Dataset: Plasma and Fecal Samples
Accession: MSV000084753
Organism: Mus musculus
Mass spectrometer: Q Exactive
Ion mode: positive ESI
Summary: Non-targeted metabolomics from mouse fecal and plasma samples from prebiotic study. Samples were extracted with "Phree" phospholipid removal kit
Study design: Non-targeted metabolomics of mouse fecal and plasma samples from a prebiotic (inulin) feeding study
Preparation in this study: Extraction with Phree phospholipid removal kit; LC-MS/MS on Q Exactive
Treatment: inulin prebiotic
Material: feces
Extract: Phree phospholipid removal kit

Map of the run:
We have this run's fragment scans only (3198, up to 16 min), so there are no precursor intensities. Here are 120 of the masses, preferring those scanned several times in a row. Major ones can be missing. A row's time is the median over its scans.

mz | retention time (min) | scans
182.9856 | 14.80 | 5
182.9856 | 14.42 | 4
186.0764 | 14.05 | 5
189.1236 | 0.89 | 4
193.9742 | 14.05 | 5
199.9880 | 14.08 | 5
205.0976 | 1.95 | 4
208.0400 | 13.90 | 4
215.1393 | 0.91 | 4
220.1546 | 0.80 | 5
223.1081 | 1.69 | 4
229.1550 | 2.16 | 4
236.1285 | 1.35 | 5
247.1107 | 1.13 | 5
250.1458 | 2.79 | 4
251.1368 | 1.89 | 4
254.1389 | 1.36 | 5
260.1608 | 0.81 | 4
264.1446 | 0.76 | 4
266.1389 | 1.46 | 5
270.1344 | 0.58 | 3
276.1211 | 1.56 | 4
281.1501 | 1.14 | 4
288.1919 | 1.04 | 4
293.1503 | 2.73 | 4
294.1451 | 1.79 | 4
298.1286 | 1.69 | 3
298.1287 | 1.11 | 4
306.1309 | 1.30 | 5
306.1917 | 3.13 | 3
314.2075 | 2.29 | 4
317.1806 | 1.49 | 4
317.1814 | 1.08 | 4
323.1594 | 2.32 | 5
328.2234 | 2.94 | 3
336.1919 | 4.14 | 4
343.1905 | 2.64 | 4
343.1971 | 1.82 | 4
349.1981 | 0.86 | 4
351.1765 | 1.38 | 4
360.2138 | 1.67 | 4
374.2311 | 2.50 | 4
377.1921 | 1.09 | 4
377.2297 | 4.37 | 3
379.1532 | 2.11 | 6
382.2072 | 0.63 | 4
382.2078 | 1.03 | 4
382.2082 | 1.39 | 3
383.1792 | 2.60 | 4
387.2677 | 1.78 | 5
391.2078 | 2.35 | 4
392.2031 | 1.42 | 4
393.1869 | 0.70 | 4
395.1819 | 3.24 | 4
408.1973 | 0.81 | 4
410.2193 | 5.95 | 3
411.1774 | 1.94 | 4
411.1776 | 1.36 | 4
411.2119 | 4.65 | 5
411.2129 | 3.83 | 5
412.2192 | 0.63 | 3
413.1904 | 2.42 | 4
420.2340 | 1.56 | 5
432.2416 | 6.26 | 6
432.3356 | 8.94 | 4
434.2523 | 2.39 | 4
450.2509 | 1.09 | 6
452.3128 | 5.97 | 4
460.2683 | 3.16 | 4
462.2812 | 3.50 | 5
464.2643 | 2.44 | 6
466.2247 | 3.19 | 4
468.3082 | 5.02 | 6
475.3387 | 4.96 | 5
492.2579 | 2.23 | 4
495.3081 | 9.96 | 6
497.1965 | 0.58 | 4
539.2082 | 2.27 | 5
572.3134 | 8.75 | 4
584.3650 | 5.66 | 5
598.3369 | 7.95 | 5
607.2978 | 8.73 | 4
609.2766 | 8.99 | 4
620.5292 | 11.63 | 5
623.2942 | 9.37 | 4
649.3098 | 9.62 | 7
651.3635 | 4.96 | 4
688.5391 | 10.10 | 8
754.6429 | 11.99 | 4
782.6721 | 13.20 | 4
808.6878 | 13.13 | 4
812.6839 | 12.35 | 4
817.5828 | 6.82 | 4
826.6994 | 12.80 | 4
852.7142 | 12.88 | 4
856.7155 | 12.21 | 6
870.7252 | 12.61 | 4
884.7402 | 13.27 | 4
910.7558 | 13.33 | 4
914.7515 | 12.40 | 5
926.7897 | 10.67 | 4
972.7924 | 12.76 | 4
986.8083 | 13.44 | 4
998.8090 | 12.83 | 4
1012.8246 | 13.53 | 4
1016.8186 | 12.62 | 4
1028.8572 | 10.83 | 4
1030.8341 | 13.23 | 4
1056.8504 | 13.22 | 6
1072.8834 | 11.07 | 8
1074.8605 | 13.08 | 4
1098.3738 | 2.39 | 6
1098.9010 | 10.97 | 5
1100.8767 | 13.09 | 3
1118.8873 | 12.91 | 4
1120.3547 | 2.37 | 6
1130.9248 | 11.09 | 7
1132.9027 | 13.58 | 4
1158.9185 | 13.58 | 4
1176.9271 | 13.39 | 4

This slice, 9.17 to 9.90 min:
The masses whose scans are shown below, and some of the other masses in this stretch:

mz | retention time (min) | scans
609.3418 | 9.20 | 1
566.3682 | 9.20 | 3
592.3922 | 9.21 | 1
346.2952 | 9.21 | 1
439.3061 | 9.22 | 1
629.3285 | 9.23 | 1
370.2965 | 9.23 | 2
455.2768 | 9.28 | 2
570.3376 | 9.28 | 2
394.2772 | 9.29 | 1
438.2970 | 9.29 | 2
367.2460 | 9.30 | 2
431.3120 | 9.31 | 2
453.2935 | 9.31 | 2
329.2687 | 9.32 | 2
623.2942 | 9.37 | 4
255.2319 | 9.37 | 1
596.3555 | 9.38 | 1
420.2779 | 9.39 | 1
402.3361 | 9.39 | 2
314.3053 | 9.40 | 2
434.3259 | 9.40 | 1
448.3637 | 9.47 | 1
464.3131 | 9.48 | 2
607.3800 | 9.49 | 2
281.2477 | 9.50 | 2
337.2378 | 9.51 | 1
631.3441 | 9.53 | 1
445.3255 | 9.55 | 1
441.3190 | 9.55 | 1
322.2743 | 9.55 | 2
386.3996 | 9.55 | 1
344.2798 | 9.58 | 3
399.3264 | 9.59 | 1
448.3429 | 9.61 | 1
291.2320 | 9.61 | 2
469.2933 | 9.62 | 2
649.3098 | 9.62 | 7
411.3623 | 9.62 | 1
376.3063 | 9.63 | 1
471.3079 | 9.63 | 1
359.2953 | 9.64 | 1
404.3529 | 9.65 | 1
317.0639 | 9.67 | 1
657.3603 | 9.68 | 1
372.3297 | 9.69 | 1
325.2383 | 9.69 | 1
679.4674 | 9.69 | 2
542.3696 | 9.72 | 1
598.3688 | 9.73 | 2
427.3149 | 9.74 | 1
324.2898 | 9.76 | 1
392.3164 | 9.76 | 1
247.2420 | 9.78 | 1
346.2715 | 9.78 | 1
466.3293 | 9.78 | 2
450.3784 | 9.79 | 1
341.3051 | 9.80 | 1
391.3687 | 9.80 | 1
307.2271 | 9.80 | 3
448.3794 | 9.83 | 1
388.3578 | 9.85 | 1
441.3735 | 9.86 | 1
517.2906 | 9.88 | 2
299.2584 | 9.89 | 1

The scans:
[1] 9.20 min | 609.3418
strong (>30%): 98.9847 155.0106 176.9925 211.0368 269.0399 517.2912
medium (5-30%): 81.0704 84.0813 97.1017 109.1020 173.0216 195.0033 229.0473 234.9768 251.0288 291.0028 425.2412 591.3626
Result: Tentative composition C27H55NaO11P+.
Structure candidates for C27H55O11P [M+Na]+, most likely first: CCCCCCCCCCCCCCCCCC(=O)OCC(O)COP(=O)(OCC(O)CO)OCC(O)CO (in silico): 0.15; something else: 0.85
Peak assignments: 251.0288: C6H13NaO7P+; 195.0033: C3H9NaO6P+; 176.9925: C3H7NaO5P+; 109.1020: C8H13+; 97.1017: C7H13+; 81.0704: C6H9+

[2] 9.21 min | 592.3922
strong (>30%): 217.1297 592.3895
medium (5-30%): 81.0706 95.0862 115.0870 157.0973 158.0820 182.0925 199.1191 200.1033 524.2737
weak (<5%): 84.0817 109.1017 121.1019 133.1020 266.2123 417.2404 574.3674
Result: C31H54N5O4S+; most likely C31H53N5O4S as [M+H]+. No structure assigned.
Structure candidates for C31H53N5O4S [M+H]+, most likely first: CC(=O)NC(CCCN=C(N)N)C(=O)NC(CSCC=C(C)CCC=C(C)CCC=C(C)CCC=C(C)C)C(=O)O (in silico): 0.18; something else: 0.82
Peak assignments: 592.3895: C31H54N5O4S+ precursor; 266.2123: C16H28NO2+; 217.1297: C8H17N4O3+; 200.1033: C8H14N3O3+; 199.1191: C8H15N4O2+; 182.0925: C8H12N3O2+; 158.0820: C7H12NO3+; 157.0973: C7H13N2O2+; 133.1020: C10H13+; 121.1019: C9H13+; 115.0870: C5H11N2O+; 109.1017: C8H13+; 95.0862: C7H11+; 84.0817: C5H10N+; 81.0706: C6H9+

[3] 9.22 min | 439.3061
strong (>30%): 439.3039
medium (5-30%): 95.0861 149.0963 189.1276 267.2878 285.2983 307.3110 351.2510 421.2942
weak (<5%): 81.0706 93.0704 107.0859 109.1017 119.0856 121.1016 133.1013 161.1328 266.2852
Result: Tentative composition C25H43O6+. Another ion of the same compound would help confirm this.
Peak assignments: 439.3039: C25H43O6+ precursor; 421.2942: C25H41O5+ (loss of H2O); 189.1276: C13H17O+; 161.1328: C12H17+; 149.0963: C10H13O+; 133.1013: C10H13+; 121.1016: C9H13+; 119.0856: C9H11+; 109.1017: C8H13+; 107.0859: C8H11+; 95.0861: C7H11+; 93.0704: C7H9+; 81.0706: C6H9+

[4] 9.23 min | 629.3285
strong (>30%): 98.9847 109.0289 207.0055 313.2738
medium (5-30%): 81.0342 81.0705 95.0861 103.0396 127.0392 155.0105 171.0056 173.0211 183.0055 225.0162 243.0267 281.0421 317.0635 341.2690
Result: Fragments with one fitting formula: 127.0392 C6H7O3+, 109.0289 C6H5O2+, 103.0396 C4H7O3+, 95.0861 C7H11+, 81.0705 C6H9+, 81.0342 C5H5O+. Formula candidates: C28H54O13P+ 0.37; C33H50NaO10+ 0.16.

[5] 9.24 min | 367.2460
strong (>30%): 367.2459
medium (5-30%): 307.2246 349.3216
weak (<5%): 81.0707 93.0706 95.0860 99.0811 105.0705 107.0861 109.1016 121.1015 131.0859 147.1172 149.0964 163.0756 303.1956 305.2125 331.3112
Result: Tentative composition C19H36NaO5+. Another ion of the same compound would help confirm this.
Peak assignments: 367.2459: C19H36NaO5+ precursor; 307.2246: C17H32NaO3+ (loss of C2H4O2); 163.0756: C10H11O2+; 149.0964: C10H13O+; 147.1172: C11H15+; 131.0859: C10H11+; 121.1015: C9H13+; 109.1016: C8H13+; 107.0861: C8H11+; 105.0705: C8H9+; 99.0811: C6H11O+; 95.0860: C7H11+; 93.0706: C7H9+; 81.0707: C6H9+

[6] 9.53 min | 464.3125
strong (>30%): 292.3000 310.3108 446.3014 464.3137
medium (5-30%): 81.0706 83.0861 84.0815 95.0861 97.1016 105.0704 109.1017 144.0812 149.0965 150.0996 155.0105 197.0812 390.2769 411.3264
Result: Lipid LPE O-18:2 (C23H46NO6P, [M+H]+); chains and positions are not fixed.
Peak assignments: 464.3137: C23H47NO6P+ precursor; 390.2769: C20H41NO4P+ (loss of C3H6O2); 310.3108: C20H40NO+; 292.3000: C20H38N+; 155.0105: C3H8O5P+; 149.0965: C10H13O+; 144.0812: C10H10N+; 109.1017: C8H13+; 105.0704: C8H9+; 97.1016: C7H13+; 95.0861: C7H11+; 84.0815: C5H10N+; 83.0861: C6H11+; 81.0706: C6H9+

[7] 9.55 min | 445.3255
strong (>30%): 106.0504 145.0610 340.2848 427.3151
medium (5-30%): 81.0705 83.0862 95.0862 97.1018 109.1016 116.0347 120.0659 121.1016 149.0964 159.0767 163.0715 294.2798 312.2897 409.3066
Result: C23H45N2O6+; most likely C23H44N2O6 as [M+H]+. No structure assigned. Class: Carboxylic acids and derivatives.
Structure candidates for C23H44N2O6 [M+H]+, most likely first: CCCCCCCCCCCCCCCC(O)CC(=O)NCC(=O)NC(CO)C(=O)O (in silico): 0.21; something else: 0.79
Peak assignments: 409.3066: C23H41N2O4+ (loss of 2 H2O); 340.2848: C20H38NO3+; 312.2897: C19H38NO2+; 294.2798: C19H36NO+; 163.0715: C5H11N2O4+; 159.0767: C6H11N2O3+; 149.0964: C10H13O+; 145.0610: C5H9N2O3+; 121.1016: C9H13+; 120.0659: C4H10NO3+; 116.0347: C4H6NO3+; 109.1016: C8H13+; 106.0504: C3H8NO3+; 97.1018: C7H13+; 95.0862: C7H11+; 83.0862: C6H11+; 81.0705: C6H9+

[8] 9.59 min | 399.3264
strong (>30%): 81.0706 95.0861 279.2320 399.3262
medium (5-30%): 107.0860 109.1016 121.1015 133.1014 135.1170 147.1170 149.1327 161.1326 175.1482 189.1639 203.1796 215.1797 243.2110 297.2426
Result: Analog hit: ChenoDeoxyCholic acid | CC(CCC(=O)O)C1CCC2C3C(O)CC4CC(O)CCC4(C)C3CCC12C | [M+H-2H2O]+ | delta +42.0470 | +C3H6. Ion formula C27H43O2+. Treat the relationship as a lead only.
Peak assignments: 399.3262: C27H43O2+ precursor; 243.2110: C18H27+; 215.1797: C16H23+; 203.1796: C15H23+; 189.1639: C14H21+; 175.1482: C13H19+; 161.1326: C12H17+; 149.1327: C11H17+; 147.1170: C11H15+; 135.1170: C10H15+; 133.1014: C10H13+; 121.1015: C9H13+; 109.1016: C8H13+; 107.0860: C8H11+; 95.0861: C7H11+; 81.0706: C6H9+

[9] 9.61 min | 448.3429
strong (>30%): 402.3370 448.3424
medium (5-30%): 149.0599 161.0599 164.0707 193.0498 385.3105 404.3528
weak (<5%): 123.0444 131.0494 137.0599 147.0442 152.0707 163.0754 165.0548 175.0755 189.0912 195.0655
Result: The ion is C27H46NO4+.
Peak assignments: 448.3424: C27H46NO4+ precursor; 404.3528: C26H46NO2+ (loss of CO2); 402.3370: C26H44NO2+ (loss of CH2O2); 385.3105: C26H41O2+ (loss of CH5NO2); 195.0655: C10H11O4+; 193.0498: C10H9O4+; 189.0912: C12H13O2+; 175.0755: C11H11O2+; 165.0548: C9H9O3+; 164.0707: C9H10NO2+; 163.0754: C10H11O2+; 161.0599: C10H9O2+; 152.0707: C8H10NO2+; 149.0599: C9H9O2+; 147.0442: C9H7O2+; 137.0599: C8H9O2+; 131.0494: C9H7O+; 123.0444: C7H7O2+

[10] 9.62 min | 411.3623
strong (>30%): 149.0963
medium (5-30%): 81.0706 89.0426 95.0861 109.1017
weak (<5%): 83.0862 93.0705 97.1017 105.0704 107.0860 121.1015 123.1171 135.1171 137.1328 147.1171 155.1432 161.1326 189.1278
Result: The ion is C29H47O+.
Peak assignments: 149.0963: C10H13O+; 109.1017: C8H13+; 105.0704: C8H9+; 95.0861: C7H11+; 81.0706: C6H9+

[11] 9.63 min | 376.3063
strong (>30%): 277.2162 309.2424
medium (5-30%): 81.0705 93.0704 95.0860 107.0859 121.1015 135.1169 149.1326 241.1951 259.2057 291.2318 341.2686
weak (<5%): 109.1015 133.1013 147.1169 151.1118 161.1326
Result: C20H42NO5+; most likely C20H38O5 as [M+NH4]+. No structure assigned. Class: Fatty Acyls.
Peak assignments: 341.2686: C20H37O4+ (loss of H2O + NH3); 309.2424: C19H33O3+; 291.2318: C19H31O2+; 277.2162: C18H29O2+; 259.2057: C18H27O+; 161.1326: C12H17+; 151.1118: C10H15O+; 149.1326: C11H17+; 147.1169: C11H15+; 135.1169: C10H15+; 133.1013: C10H13+; 121.1015: C9H13+; 109.1015: C8H13+; 107.0859: C8H11+; 95.0860: C7H11+; 93.0704: C7H9+; 81.0705: C6H9+

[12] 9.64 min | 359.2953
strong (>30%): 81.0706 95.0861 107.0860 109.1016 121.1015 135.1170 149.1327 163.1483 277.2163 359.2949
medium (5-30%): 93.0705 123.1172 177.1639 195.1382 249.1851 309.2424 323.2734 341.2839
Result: Level 2: Lithocholic acid | C24H40O3 | [M+H-H2O]+ | CC(CCC(=O)O)C1CCC2C3CCC4CC(O)CCC4(C)C3CCC12C A positional isomer or stereoisomer could give the same spectrum.
Peak assignments: 359.2949: C24H39O2+ precursor; 341.2839: C24H37O+ (loss of H2O); 323.2734: C24H35+ (loss of 2 H2O); 277.2163: C18H29O2+ (loss of C6H10); 249.1851: C16H25O2+; 195.1382: C12H19O2+; 177.1639: C13H21+; 163.1483: C12H19+; 149.1327: C11H17+; 135.1170: C10H15+; 123.1172: C9H15+; 121.1015: C9H13+; 109.1016: C8H13+; 107.0860: C8H11+; 95.0861: C7H11+; 93.0705: C7H9+; 81.0706: C6H9+

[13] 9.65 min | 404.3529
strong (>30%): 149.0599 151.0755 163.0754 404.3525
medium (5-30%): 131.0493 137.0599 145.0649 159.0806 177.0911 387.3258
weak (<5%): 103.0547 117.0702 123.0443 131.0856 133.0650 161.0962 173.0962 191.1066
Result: The ion is C26H46NO2+. Class: Carboxylic acids and derivatives.
Peak assignments: 404.3525: C26H46NO2+ precursor; 387.3258: C26H43O2+ (loss of NH3); 191.1066: C12H15O2+; 177.0911: C11H13O2+; 163.0754: C10H11O2+; 159.0806: C11H11O+; 151.0755: C9H11O2+; 149.0599: C9H9O2+; 145.0649: C10H9O+; 137.0599: C8H9O2+; 131.0493: C9H7O+; 123.0443: C7H7O2+

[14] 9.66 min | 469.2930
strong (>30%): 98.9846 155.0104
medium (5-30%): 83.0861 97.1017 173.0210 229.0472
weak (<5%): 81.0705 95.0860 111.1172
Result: Lipid LPG O-16:1 (C22H45O8P, [M+H]+); chains and positions are not fixed.
Peak assignments: 229.0472: C6H14O7P+; 173.0210: C3H10O6P+; 155.0104: C3H8O5P+; 98.9846: H4O4P+; 97.1017: C7H13+; 83.0861: C6H11+

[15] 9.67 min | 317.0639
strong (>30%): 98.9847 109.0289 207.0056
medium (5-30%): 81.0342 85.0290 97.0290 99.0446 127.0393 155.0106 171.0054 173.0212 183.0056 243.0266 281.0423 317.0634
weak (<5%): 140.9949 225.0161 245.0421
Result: The ion is C9H18O10P+.
Peak assignments: 317.0634: C9H18O10P+ precursor; 281.0423: C9H14O8P+ (loss of 2 H2O); 243.0266: C6H12O8P+ (loss of C3H6O2); 225.0161: C6H10O7P+ (loss of C3H8O3); 207.0056: C6H8O6P+; 183.0056: C4H8O6P+; 173.0212: C3H10O6P+; 171.0054: C3H8O6P+; 155.0106: C3H8O5P+; 127.0393: C6H7O3+; 109.0289: C6H5O2+; 99.0446: C5H7O2+; 98.9847: H4O4P+; 97.0290: C5H5O2+; 85.0290: C4H5O2+; 81.0342: C5H5O+

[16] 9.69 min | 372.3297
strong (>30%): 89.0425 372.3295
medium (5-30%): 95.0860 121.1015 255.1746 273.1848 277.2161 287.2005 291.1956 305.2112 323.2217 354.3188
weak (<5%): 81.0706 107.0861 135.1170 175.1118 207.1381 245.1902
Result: C22H46NOS+; most likely C22H45NOS as [M+H]+. No structure assigned.
Peak assignments: 372.3295: C22H46NOS+ precursor; 354.3188: C22H44NS+ (loss of H2O); 135.1170: C10H15+; 121.1015: C9H13+; 95.0860: C7H11+; 89.0425: C4H9S+; 81.0706: C6H9+

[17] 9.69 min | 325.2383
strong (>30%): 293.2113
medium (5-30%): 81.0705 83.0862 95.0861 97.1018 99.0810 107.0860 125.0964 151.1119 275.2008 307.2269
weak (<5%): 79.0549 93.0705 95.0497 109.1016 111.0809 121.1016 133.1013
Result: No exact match. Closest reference: FA 18:3;O2 ([M+H]+ 311.2217), shifted by +14.0157 (+CH2). Formula C19H32O4, [M+H]+. The scaffold is a hypothesis.
Peak assignments: 307.2269: C19H31O3+ (loss of H2O); 293.2113: C18H29O3+ (loss of CH4O); 275.2008: C18H27O2+; 151.1119: C10H15O+; 133.1013: C10H13+; 125.0964: C8H13O+; 121.1016: C9H13+; 111.0809: C7H11O+; 109.1016: C8H13+; 107.0860: C8H11+; 99.0810: C6H11O+; 97.1018: C7H13+; 95.0861: C7H11+; 93.0705: C7H9+; 83.0862: C6H11+; 81.0705: C6H9+

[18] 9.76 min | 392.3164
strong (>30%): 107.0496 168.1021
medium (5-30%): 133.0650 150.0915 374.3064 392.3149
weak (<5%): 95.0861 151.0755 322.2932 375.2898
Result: C24H42NO3+; most likely C24H41NO3 as [M+H]+. No structure assigned. Class: Benzene and substituted derivatives.
Structure candidates for C24H41NO3 [M+H]+, most likely first: CCCCCCCCCCCCCCC(=O)NC(CO)Cc1ccc(O)cc1 (in silico): 0.16; something else: 0.84
Peak assignments: 392.3149: C24H42NO3+ precursor; 374.3064: C24H40NO2+ (loss of H2O); 168.1021: C9H14NO2+; 150.0915: C9H12NO+; 133.0650: C9H9O+; 107.0496: C7H7O+

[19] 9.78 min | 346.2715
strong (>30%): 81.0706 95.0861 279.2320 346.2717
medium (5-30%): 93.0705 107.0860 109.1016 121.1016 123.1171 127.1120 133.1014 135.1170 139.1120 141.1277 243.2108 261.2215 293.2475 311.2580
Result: The ion is C20H37NNaO2+. Another ion of the same compound would help confirm this.
Peak assignments: 346.2717: C20H37NNaO2+ precursor; 293.2475: C19H33O2+ (loss of CH4NNa); 279.2320: C18H31O2+ (loss of C2H6NNa); 261.2215: C18H29O+; 243.2108: C18H27+; 141.1277: C9H17O+; 139.1120: C9H15O+; 135.1170: C10H15+; 133.1014: C10H13+; 127.1120: C8H15O+; 123.1171: C9H15+; 121.1016: C9H13+; 109.1016: C8H13+; 107.0860: C8H11+; 95.0861: C7H11+; 93.0705: C7H9+; 81.0706: C6H9+

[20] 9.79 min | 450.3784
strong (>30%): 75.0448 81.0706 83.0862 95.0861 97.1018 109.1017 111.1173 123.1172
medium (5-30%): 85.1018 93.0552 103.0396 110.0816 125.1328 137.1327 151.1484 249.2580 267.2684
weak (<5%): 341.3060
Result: C24H52NO6+; most likely C24H48O6 as [M+NH4]+. No structure assigned.
Peak assignments: 341.3060: C21H41O3+; 151.1484: C11H19+; 137.1327: C10H17+; 125.1328: C9H17+; 123.1172: C9H15+; 111.1173: C8H15+; 109.1017: C8H13+; 103.0396: C4H7O3+; 97.1018: C7H13+; 95.0861: C7H11+; 93.0552: C3H9O3+; 85.1018: C6H13+; 83.0862: C6H11+; 81.0706: C6H9+; 75.0448: C3H7O2+

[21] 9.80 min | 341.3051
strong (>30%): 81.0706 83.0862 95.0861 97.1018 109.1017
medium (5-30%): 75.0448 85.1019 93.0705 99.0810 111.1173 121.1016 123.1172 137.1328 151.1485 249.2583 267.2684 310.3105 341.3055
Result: Tentative composition C21H41O3+. Another ion of the same compound would help confirm this.
Peak assignments: 341.3055: C21H41O3+ precursor; 267.2684: C18H35O+ (loss of C3H6O2); 249.2583: C18H33+ (loss of C3H8O3); 151.1485: C11H19+; 137.1328: C10H17+; 123.1172: C9H15+; 121.1016: C9H13+; 111.1173: C8H15+; 109.1017: C8H13+; 99.0810: C6H11O+; 97.1018: C7H13+; 95.0861: C7H11+; 93.0705: C7H9+; 85.1019: C6H13+; 83.0862: C6H11+; 81.0706: C6H9+; 75.0448: C3H7O2+

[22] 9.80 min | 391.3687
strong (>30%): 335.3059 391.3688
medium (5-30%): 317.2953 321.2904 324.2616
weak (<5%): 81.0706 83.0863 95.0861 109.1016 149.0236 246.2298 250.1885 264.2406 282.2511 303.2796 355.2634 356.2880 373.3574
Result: Tentative composition C25H47N2O+.
Peak assignments: 391.3688: C25H47N2O+ precursor; 373.3574: C25H45N2+ (loss of H2O); 335.3059: C21H39N2O+ (loss of C4H8); 321.2904: C20H37N2O+ (loss of C5H10); 317.2953: C21H37N2+ (loss of C4H10O); 303.2796: C20H35N2+ (loss of C5H12O); 95.0861: C7H11+; 81.0706: C6H9+

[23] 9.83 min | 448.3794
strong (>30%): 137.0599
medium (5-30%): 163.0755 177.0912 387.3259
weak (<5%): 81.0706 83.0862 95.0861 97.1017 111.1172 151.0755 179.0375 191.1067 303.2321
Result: Level 4: C28H49NO3 | [M+H]+.
Peak assignments: 387.3259: C26H43O2+ (loss of C2H7NO); 177.0912: C11H13O2+; 163.0755: C10H11O2+; 137.0599: C8H9O2+; 97.1017: C7H13+; 83.0862: C6H11+

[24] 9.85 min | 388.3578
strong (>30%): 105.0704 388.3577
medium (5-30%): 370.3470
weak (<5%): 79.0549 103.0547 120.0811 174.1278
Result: C26H46NO+; most likely C26H45NO as [M+H]+. No structure assigned.
Peak assignments: 388.3577: C26H46NO+ precursor; 370.3470: C26H44N+ (loss of H2O); 105.0704: C8H9+

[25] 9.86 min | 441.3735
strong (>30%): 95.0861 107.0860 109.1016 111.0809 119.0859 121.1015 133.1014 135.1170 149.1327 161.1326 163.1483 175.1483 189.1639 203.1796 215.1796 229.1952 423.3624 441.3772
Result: The ion is C30H49O2+.
Peak assignments: 441.3772: C30H49O2+ precursor; 423.3624: C30H47O+ (loss of H2O); 229.1952: C17H25+; 215.1796: C16H23+; 203.1796: C15H23+; 189.1639: C14H21+; 175.1483: C13H19+; 163.1483: C12H19+; 161.1326: C12H17+; 149.1327: C11H17+; 135.1170: C10H15+; 133.1014: C10H13+; 121.1015: C9H13+; 119.0859: C9H11+; 111.0809: C7H11O+; 109.1016: C8H13+; 107.0860: C8H11+; 95.0861: C7H11+

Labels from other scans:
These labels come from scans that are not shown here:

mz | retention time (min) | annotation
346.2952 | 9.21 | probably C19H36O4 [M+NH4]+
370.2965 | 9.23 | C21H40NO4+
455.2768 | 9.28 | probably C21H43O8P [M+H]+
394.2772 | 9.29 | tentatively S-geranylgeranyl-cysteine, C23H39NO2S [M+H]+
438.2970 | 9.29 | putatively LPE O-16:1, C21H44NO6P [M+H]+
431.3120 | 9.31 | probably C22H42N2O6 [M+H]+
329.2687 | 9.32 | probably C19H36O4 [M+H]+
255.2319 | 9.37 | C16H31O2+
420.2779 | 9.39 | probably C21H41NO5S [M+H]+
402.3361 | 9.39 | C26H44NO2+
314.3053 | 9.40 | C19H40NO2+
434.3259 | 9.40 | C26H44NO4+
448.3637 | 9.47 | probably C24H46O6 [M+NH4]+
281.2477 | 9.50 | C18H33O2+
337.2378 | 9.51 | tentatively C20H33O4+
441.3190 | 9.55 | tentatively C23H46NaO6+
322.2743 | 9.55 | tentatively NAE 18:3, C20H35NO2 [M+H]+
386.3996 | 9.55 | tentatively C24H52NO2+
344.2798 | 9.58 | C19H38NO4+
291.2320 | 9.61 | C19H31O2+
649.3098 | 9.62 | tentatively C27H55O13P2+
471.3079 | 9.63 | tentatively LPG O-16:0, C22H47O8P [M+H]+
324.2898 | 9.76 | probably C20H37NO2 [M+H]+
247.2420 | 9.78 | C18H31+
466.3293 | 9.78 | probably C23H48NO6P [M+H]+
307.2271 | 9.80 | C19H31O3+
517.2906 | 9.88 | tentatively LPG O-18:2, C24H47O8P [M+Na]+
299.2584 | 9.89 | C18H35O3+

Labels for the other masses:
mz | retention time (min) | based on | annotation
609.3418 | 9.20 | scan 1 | tentatively C27H55NaO11P+
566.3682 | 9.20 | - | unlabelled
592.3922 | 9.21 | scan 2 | probably C31H53N5O4S [M+H]+
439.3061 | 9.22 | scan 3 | tentatively C25H43O6+
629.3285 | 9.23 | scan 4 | unlabelled
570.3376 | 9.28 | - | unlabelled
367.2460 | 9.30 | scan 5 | tentatively C19H36NaO5+
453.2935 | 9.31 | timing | probably [M+Na]+ of the molecule that gives 431.3120 (C22H42N2O6)
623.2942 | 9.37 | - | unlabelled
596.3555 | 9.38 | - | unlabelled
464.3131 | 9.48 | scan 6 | LPE O-18:2, C23H46NO6P [M+H]+
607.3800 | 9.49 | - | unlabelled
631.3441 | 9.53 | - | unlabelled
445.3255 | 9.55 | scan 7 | probably C23H44N2O6 [M+H]+
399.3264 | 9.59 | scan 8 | C27H43O2+
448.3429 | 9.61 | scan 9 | C27H46NO4+
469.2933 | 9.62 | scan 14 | LPG O-16:1, C22H45O8P [M+H]+
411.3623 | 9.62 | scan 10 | C29H47O+
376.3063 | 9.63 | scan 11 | probably C20H38O5 [M+NH4]+
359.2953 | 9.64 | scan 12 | putatively Lithocholic acid, C24H40O3 [M+H-H2O]+
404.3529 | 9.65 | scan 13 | C26H46NO2+
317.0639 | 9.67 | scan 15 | C9H18O10P+
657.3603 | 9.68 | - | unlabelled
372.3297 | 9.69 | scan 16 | probably C22H45NOS [M+H]+
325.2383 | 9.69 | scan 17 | probably C19H32O4 [M+H]+
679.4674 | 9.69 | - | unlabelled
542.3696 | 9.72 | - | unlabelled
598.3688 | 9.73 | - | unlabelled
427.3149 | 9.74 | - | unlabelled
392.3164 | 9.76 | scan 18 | probably C24H41NO3 [M+H]+
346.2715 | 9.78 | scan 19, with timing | probably [M+Na]+ of the molecule that gives 324.2898 (C20H37NO2)
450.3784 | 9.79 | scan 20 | probably C24H48O6 [M+NH4]+
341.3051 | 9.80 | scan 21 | tentatively C21H41O3+
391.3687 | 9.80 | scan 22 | tentatively C25H47N2O+
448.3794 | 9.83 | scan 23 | probably C28H49NO3 [M+H]+
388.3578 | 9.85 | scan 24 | probably C26H45NO [M+H]+
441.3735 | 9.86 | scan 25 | C30H49O2+

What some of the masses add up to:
- At 9.31 min, 2 masses probably come from one molecule, C22H42N2O6: 431.3120 [M+H]+ and 453.2935 [M+Na]+.
- At 9.76 min, 2 masses probably come from one molecule, C20H37NO2: 324.2898 [M+H]+ and 346.2715 [M+Na]+.